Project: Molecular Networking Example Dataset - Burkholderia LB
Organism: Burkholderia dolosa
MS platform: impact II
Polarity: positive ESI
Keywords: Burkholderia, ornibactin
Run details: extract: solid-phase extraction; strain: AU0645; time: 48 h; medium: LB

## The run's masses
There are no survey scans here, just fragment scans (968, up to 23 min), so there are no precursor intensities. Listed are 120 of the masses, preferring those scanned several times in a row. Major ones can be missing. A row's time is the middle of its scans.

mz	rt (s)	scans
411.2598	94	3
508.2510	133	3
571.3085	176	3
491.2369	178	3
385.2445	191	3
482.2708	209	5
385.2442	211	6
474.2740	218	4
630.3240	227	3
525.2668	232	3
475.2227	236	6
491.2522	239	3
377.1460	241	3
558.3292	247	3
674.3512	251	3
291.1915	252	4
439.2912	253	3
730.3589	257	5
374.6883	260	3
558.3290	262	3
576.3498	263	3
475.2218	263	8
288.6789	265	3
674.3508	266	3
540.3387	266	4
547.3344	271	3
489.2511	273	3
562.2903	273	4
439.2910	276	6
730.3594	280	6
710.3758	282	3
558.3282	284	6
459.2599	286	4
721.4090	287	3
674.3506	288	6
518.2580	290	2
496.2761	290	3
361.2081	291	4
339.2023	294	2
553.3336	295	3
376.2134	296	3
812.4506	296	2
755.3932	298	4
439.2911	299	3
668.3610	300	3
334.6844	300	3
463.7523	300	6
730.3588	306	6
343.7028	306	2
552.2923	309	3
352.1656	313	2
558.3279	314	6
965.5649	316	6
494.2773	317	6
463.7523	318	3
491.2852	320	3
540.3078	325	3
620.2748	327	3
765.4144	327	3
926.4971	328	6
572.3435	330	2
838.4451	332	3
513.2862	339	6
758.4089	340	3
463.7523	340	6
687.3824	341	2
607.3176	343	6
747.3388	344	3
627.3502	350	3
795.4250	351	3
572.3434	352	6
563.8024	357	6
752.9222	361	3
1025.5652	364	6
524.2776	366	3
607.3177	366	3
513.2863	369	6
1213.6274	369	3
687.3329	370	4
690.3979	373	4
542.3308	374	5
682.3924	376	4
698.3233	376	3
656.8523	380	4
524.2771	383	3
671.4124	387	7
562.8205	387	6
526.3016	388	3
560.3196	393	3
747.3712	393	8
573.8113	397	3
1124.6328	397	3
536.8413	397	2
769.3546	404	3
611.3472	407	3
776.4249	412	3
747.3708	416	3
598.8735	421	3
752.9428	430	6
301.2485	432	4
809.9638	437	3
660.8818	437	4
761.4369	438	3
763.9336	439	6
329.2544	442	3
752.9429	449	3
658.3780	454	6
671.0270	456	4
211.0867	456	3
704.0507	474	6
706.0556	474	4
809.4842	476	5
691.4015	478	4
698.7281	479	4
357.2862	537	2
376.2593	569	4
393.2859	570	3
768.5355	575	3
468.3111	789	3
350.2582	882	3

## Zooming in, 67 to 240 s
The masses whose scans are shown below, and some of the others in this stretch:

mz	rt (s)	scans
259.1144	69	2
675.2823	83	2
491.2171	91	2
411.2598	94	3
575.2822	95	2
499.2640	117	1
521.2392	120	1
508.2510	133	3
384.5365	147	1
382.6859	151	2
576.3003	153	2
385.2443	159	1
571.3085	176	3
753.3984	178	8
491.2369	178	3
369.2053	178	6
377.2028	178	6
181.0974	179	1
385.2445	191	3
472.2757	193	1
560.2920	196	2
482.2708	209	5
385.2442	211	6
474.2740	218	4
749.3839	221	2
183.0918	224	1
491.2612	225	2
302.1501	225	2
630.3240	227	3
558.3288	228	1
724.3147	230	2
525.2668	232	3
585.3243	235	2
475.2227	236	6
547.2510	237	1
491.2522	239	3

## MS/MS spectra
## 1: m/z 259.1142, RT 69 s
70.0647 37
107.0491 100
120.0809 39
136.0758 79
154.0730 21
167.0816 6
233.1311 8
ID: Fragments with one fitting formula: 120.0809 C8H10N+, 70.0647 C4H8N+. Commonly read as 120.0809 (phenylalanine immonium), 70.0647 (proline immonium), though other structures fit.

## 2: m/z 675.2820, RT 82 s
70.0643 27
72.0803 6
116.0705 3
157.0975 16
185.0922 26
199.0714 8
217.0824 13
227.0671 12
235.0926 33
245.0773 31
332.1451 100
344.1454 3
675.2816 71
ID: Ion formula C27H43N6O14+; adduct and structure open.
Assigned peaks:
- 675.2816 = C27H43N6O14+ precursor
- 185.0922 = C8H13N2O3+
- 157.0975 = C7H13N2O2+
- 72.0803 = C4H10N+
- 70.0643 = C4H8N+

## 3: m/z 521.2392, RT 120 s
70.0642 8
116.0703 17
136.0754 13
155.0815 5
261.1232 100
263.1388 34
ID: Ion formula C28H33N4O6+; adduct and structure open. Likely class: Carboxylic acids and derivatives.
Assigned peaks:
- 263.1388 = C14H19N2O3+
- 261.1232 = C14H17N2O3+
- 155.0815 = C7H11N2O2+
- 136.0754 = C8H10NO+
- 116.0703 = C5H10NO2+
- 70.0642 = C4H8N+

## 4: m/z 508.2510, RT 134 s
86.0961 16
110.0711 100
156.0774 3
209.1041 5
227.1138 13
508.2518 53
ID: Ion formula C22H34N7O7+; adduct and structure open.
Assigned peaks:
- 508.2518 = C22H34N7O7+ precursor
- 209.1041 = C9H13N4O2+
- 110.0711 = C5H8N3+
- 86.0961 = C5H12N+

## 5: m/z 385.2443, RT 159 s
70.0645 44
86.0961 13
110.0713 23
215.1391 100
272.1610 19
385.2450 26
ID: C18H33N4O5+; most likely C18H32N4O5 as [M+H]+. No structure assigned. Likely class: Polypeptides.
Assigned peaks:
- 385.2450 = C18H33N4O5+ precursor
- 272.1610 = C12H22N3O4+
- 215.1391 = C10H19N2O3+
- 110.0713 = C5H8N3+
- 86.0961 = C5H12N+
- 70.0645 = C4H8N+

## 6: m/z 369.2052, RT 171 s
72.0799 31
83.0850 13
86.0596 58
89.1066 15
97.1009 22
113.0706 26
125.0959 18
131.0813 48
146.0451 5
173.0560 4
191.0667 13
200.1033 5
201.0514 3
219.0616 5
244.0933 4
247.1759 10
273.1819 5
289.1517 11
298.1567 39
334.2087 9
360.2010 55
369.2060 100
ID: Fragments with one fitting formula: 97.1009 C7H13+, 89.1066 C4H13N2+, 86.0596 C4H8NO+, 83.0850 C6H11+, 72.0799 C4H10N+.

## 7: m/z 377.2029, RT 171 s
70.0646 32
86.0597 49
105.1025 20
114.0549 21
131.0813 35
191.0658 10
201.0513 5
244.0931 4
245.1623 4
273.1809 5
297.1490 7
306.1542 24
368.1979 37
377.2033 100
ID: Fragments with one fitting formula: 105.1025 C4H13N2O+, 86.0597 C4H8NO+, 70.0646 C4H8N+. Commonly read as 70.0646 (proline immonium), though other structures fit.

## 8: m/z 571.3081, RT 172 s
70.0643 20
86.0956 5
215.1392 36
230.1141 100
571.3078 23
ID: Best ion formula, uncertain: C25H43N6O9+.
Assigned peaks:
- 571.3078 = C25H43N6O9+ precursor
- 230.1141 = C9H16N3O4+
- 215.1392 = C10H19N2O3+
- 86.0956 = C5H12N+
- 70.0643 = C4H8N+

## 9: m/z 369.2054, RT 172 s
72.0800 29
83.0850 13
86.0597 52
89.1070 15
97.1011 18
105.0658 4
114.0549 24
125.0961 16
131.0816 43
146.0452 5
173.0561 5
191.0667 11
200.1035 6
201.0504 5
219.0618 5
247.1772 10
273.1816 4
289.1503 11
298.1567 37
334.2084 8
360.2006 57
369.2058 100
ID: Fragments with one fitting formula: 97.1011 C7H13+, 89.1070 C4H13N2+, 86.0597 C4H8NO+, 83.0850 C6H11+, 72.0800 C4H10N+.

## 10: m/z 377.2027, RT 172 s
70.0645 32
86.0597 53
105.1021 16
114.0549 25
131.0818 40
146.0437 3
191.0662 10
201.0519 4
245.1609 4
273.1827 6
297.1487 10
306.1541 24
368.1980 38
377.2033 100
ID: Fragments with one fitting formula: 105.1021 C4H13N2O+, 86.0597 C4H8NO+, 70.0645 C4H8N+. Commonly read as 70.0645 (proline immonium), though other structures fit.

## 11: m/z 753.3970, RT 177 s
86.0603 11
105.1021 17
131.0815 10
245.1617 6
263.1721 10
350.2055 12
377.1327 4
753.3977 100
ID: Fragments with one fitting formula: 105.1021 C4H13N2O+, 86.0603 C4H8NO+.

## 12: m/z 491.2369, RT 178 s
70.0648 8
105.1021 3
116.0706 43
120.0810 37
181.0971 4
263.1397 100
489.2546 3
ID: Fragments with one fitting formula: 120.0810 C8H10N+, 116.0706 C5H10NO2+, 70.0648 C4H8N+. Commonly read as 120.0810 (phenylalanine immonium), though other structures fit.

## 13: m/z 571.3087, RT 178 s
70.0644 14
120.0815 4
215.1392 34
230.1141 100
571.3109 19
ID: Best ion formula, uncertain: C25H43N6O9+.
Assigned peaks:
- 571.3109 = C25H43N6O9+ precursor
- 230.1141 = C9H16N3O4+
- 215.1392 = C10H19N2O3+
- 120.0815 = C8H10N+
- 70.0644 = C4H8N+

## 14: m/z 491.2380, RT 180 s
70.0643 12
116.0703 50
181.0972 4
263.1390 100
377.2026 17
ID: Fragments with one fitting formula: 116.0703 C5H10NO2+, 70.0643 C4H8N+.

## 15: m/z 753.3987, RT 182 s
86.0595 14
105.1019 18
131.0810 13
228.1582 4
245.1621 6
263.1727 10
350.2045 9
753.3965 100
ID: Fragments with one fitting formula: 105.1019 C4H13N2O+, 86.0595 C4H8NO+.

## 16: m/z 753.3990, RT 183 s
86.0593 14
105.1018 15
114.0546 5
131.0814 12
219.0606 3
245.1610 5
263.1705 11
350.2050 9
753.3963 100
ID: Fragments with one fitting formula: 105.1018 C4H13N2O+, 86.0593 C4H8NO+.

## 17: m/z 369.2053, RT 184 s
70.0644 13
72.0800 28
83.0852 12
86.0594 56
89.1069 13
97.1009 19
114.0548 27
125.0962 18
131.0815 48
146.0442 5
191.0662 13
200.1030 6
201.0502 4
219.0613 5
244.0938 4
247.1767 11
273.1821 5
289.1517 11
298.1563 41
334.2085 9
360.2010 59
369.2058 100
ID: Fragments with one fitting formula: 97.1009 C7H13+, 89.1069 C4H13N2+, 86.0594 C4H8NO+, 83.0852 C6H11+, 72.0800 C4H10N+, 70.0644 C4H8N+. Commonly read as 70.0644 (proline immonium), though other structures fit.

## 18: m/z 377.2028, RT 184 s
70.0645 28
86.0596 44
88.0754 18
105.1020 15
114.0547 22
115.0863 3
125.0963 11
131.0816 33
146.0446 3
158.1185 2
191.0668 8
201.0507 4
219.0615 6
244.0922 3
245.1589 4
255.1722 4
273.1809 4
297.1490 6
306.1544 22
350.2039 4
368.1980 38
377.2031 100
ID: Fragments with one fitting formula: 115.0863 C5H11N2O+, 105.1020 C4H13N2O+, 88.0754 C4H10NO+, 86.0596 C4H8NO+, 70.0645 C4H8N+. Commonly read as 70.0645 (proline immonium), though other structures fit.

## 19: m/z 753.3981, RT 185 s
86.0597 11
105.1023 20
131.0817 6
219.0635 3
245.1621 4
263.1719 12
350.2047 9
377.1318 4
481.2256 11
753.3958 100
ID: Fragments with one fitting formula: 105.1023 C4H13N2O+, 86.0597 C4H8NO+.

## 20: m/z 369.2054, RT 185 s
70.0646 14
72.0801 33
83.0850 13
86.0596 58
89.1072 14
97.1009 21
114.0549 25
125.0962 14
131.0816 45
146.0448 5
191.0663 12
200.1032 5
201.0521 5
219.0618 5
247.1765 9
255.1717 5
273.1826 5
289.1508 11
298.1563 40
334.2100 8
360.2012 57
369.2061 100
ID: Fragments with one fitting formula: 97.1009 C7H13+, 89.1072 C4H13N2+, 86.0596 C4H8NO+, 83.0850 C6H11+, 72.0801 C4H10N+, 70.0646 C4H8N+. Commonly read as 70.0646 (proline immonium), though other structures fit.

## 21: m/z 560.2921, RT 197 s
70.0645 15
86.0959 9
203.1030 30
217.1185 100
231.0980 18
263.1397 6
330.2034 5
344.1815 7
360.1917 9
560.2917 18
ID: C24H42N5O10+; most likely C24H41N5O10 as [M+H]+. No structure assigned. Likely class: Polypeptides.
Chance of each structure for C24H41N5O10 [M+H]+:
- 12% CCC(C)C(NC(=O)C(CCC(=O)O)NC(=O)C(N)C(C)O)C(=O)N1CCCC1C(=O)NC(C(=O)O)C(C)O (in silico)
- 7% CC(C)CC(NC(=O)C(CCC(=O)O)NC(=O)C(N)C(C)O)C(=O)N1CCCC1C(=O)NC(C(=O)O)C(C)O (in silico)
- 81% none of these
Assigned peaks:
- 560.2917 = C24H42N5O10+ precursor
- 344.1815 = C15H26N3O6+
- 263.1397 = C14H19N2O3+
- 231.0980 = C9H15N2O5+
- 217.1185 = C9H17N2O4+
- 203.1030 = C8H15N2O4+
- 86.0959 = C5H12N+
- 70.0645 = C4H8N+

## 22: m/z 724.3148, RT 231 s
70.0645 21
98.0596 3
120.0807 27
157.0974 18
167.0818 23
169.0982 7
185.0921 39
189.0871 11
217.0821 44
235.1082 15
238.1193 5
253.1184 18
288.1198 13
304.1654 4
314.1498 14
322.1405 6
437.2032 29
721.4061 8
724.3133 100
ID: C31H46N7O13+; most likely C31H45N7O13 as [M+H]+. No structure assigned.
Assigned peaks:
- 724.3133 = C31H46N7O13+ precursor
- 314.1498 = C17H20N3O3+
- 304.1654 = C16H22N3O3+
- 238.1193 = C11H16N3O3+
- 235.1082 = C12H15N2O3+
- 185.0921 = C8H13N2O3+
- 169.0982 = C8H13N2O2+
- 167.0818 = C8H11N2O2+
- 157.0974 = C7H13N2O2+
- 120.0807 = C8H10N+
- 98.0596 = C5H8NO+
- 70.0645 = C4H8N+

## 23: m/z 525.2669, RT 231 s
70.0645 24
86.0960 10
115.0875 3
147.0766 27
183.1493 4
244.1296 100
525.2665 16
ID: Ion formula C23H37N6O8+; adduct and structure open. Likely class: Polypeptides.
Assigned peaks:
- 525.2665 = C23H37N6O8+ precursor
- 244.1296 = C10H18N3O4+
- 183.1493 = C10H19N2O+
- 147.0766 = C5H11N2O3+
- 86.0960 = C5H12N+
- 70.0645 = C4H8N+

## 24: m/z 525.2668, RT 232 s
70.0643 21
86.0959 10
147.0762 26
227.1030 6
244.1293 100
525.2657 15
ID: Ion formula C23H37N6O8+; adduct and structure open. Likely class: Polypeptides.
Assigned peaks:
- 525.2657 = C23H37N6O8+ precursor
- 244.1293 = C10H18N3O4+
- 147.0762 = C5H11N2O3+
- 86.0959 = C5H12N+
- 70.0643 = C4H8N+

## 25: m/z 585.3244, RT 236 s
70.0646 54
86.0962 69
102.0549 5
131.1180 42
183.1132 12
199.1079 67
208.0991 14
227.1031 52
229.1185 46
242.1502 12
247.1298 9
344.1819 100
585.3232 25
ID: C26H45N6O9+; most likely C26H44N6O9 as [M+H]+. No structure assigned.
Chance of each structure for C26H44N6O9 [M+H]+:
- 10% CC(C)CC(N)C(=O)NC(CCC(N)=O)C(=O)N1CCCC1C(=O)NC(CCC(=O)O)C(=O)NC(C(=O)O)C(C)C (in silico)
- 90% none of these
Assigned peaks:
- 585.3232 = C26H45N6O9+ precursor
- 242.1502 = C11H20N3O3+
- 199.1079 = C9H15N2O3+
- 183.1132 = C9H15N2O2+
- 131.1180 = C6H15N2O+
- 102.0549 = C4H8NO2+
- 86.0962 = C5H12N+
- 70.0646 = C4H8N+

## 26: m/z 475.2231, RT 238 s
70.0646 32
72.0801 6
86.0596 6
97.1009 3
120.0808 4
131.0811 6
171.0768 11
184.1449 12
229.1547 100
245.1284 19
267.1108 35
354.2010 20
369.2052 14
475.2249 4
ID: C20H35N4O7S+; most likely C20H34N4O7S as [M+H]+. No structure assigned.
Assigned peaks:
- 475.2249 = C20H35N4O7S+ precursor
- 354.2010 = C17H28N3O5+
- 245.1284 = C14H17N2O2+
- 229.1547 = C11H21N2O3+
- 184.1449 = C9H18N3O+
- 171.0768 = C7H11N2O3+
- 131.0811 = C5H11N2O2+
- 120.0808 = C8H10N+
- 86.0596 = C4H8NO+
- 72.0801 = C4H10N+
- 70.0646 = C4H8N+

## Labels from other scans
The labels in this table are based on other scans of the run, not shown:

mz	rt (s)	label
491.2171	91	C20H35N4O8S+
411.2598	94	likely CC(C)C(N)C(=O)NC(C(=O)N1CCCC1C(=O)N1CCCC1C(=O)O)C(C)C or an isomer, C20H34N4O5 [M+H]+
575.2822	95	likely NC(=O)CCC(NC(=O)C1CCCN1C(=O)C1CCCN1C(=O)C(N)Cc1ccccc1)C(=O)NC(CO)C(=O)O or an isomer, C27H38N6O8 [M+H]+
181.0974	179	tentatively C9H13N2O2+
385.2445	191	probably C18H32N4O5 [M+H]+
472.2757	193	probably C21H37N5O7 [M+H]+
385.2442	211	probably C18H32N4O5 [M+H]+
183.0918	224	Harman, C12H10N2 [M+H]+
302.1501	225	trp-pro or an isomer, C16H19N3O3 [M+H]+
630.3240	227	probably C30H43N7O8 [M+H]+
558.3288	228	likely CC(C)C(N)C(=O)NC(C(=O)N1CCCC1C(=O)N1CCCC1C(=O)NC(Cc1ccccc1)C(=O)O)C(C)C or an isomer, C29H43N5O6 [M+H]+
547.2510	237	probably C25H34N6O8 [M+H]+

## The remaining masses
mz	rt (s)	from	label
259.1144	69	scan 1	no label
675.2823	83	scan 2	C27H43N6O14+
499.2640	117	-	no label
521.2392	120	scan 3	C28H33N4O6+
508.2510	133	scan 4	C22H34N7O7+
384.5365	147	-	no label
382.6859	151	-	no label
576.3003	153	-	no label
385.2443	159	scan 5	probably C18H32N4O5 [M+H]+
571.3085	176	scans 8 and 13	tentatively C25H43N6O9+
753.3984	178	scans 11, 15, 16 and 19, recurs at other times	no label (perhaps background, or a peak's tail)
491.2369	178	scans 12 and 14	no label
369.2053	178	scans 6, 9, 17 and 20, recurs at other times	no label (perhaps background, or a peak's tail)
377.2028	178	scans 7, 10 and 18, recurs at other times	no label (perhaps background, or a peak's tail)
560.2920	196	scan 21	probably C24H41N5O10 [M+H]+
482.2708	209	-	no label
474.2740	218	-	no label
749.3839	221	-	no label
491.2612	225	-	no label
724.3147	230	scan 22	probably C31H45N7O13 [M+H]+
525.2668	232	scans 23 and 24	C23H37N6O8+
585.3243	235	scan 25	probably C26H44N6O9 [M+H]+
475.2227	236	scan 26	probably C20H34N4O7S [M+H]+
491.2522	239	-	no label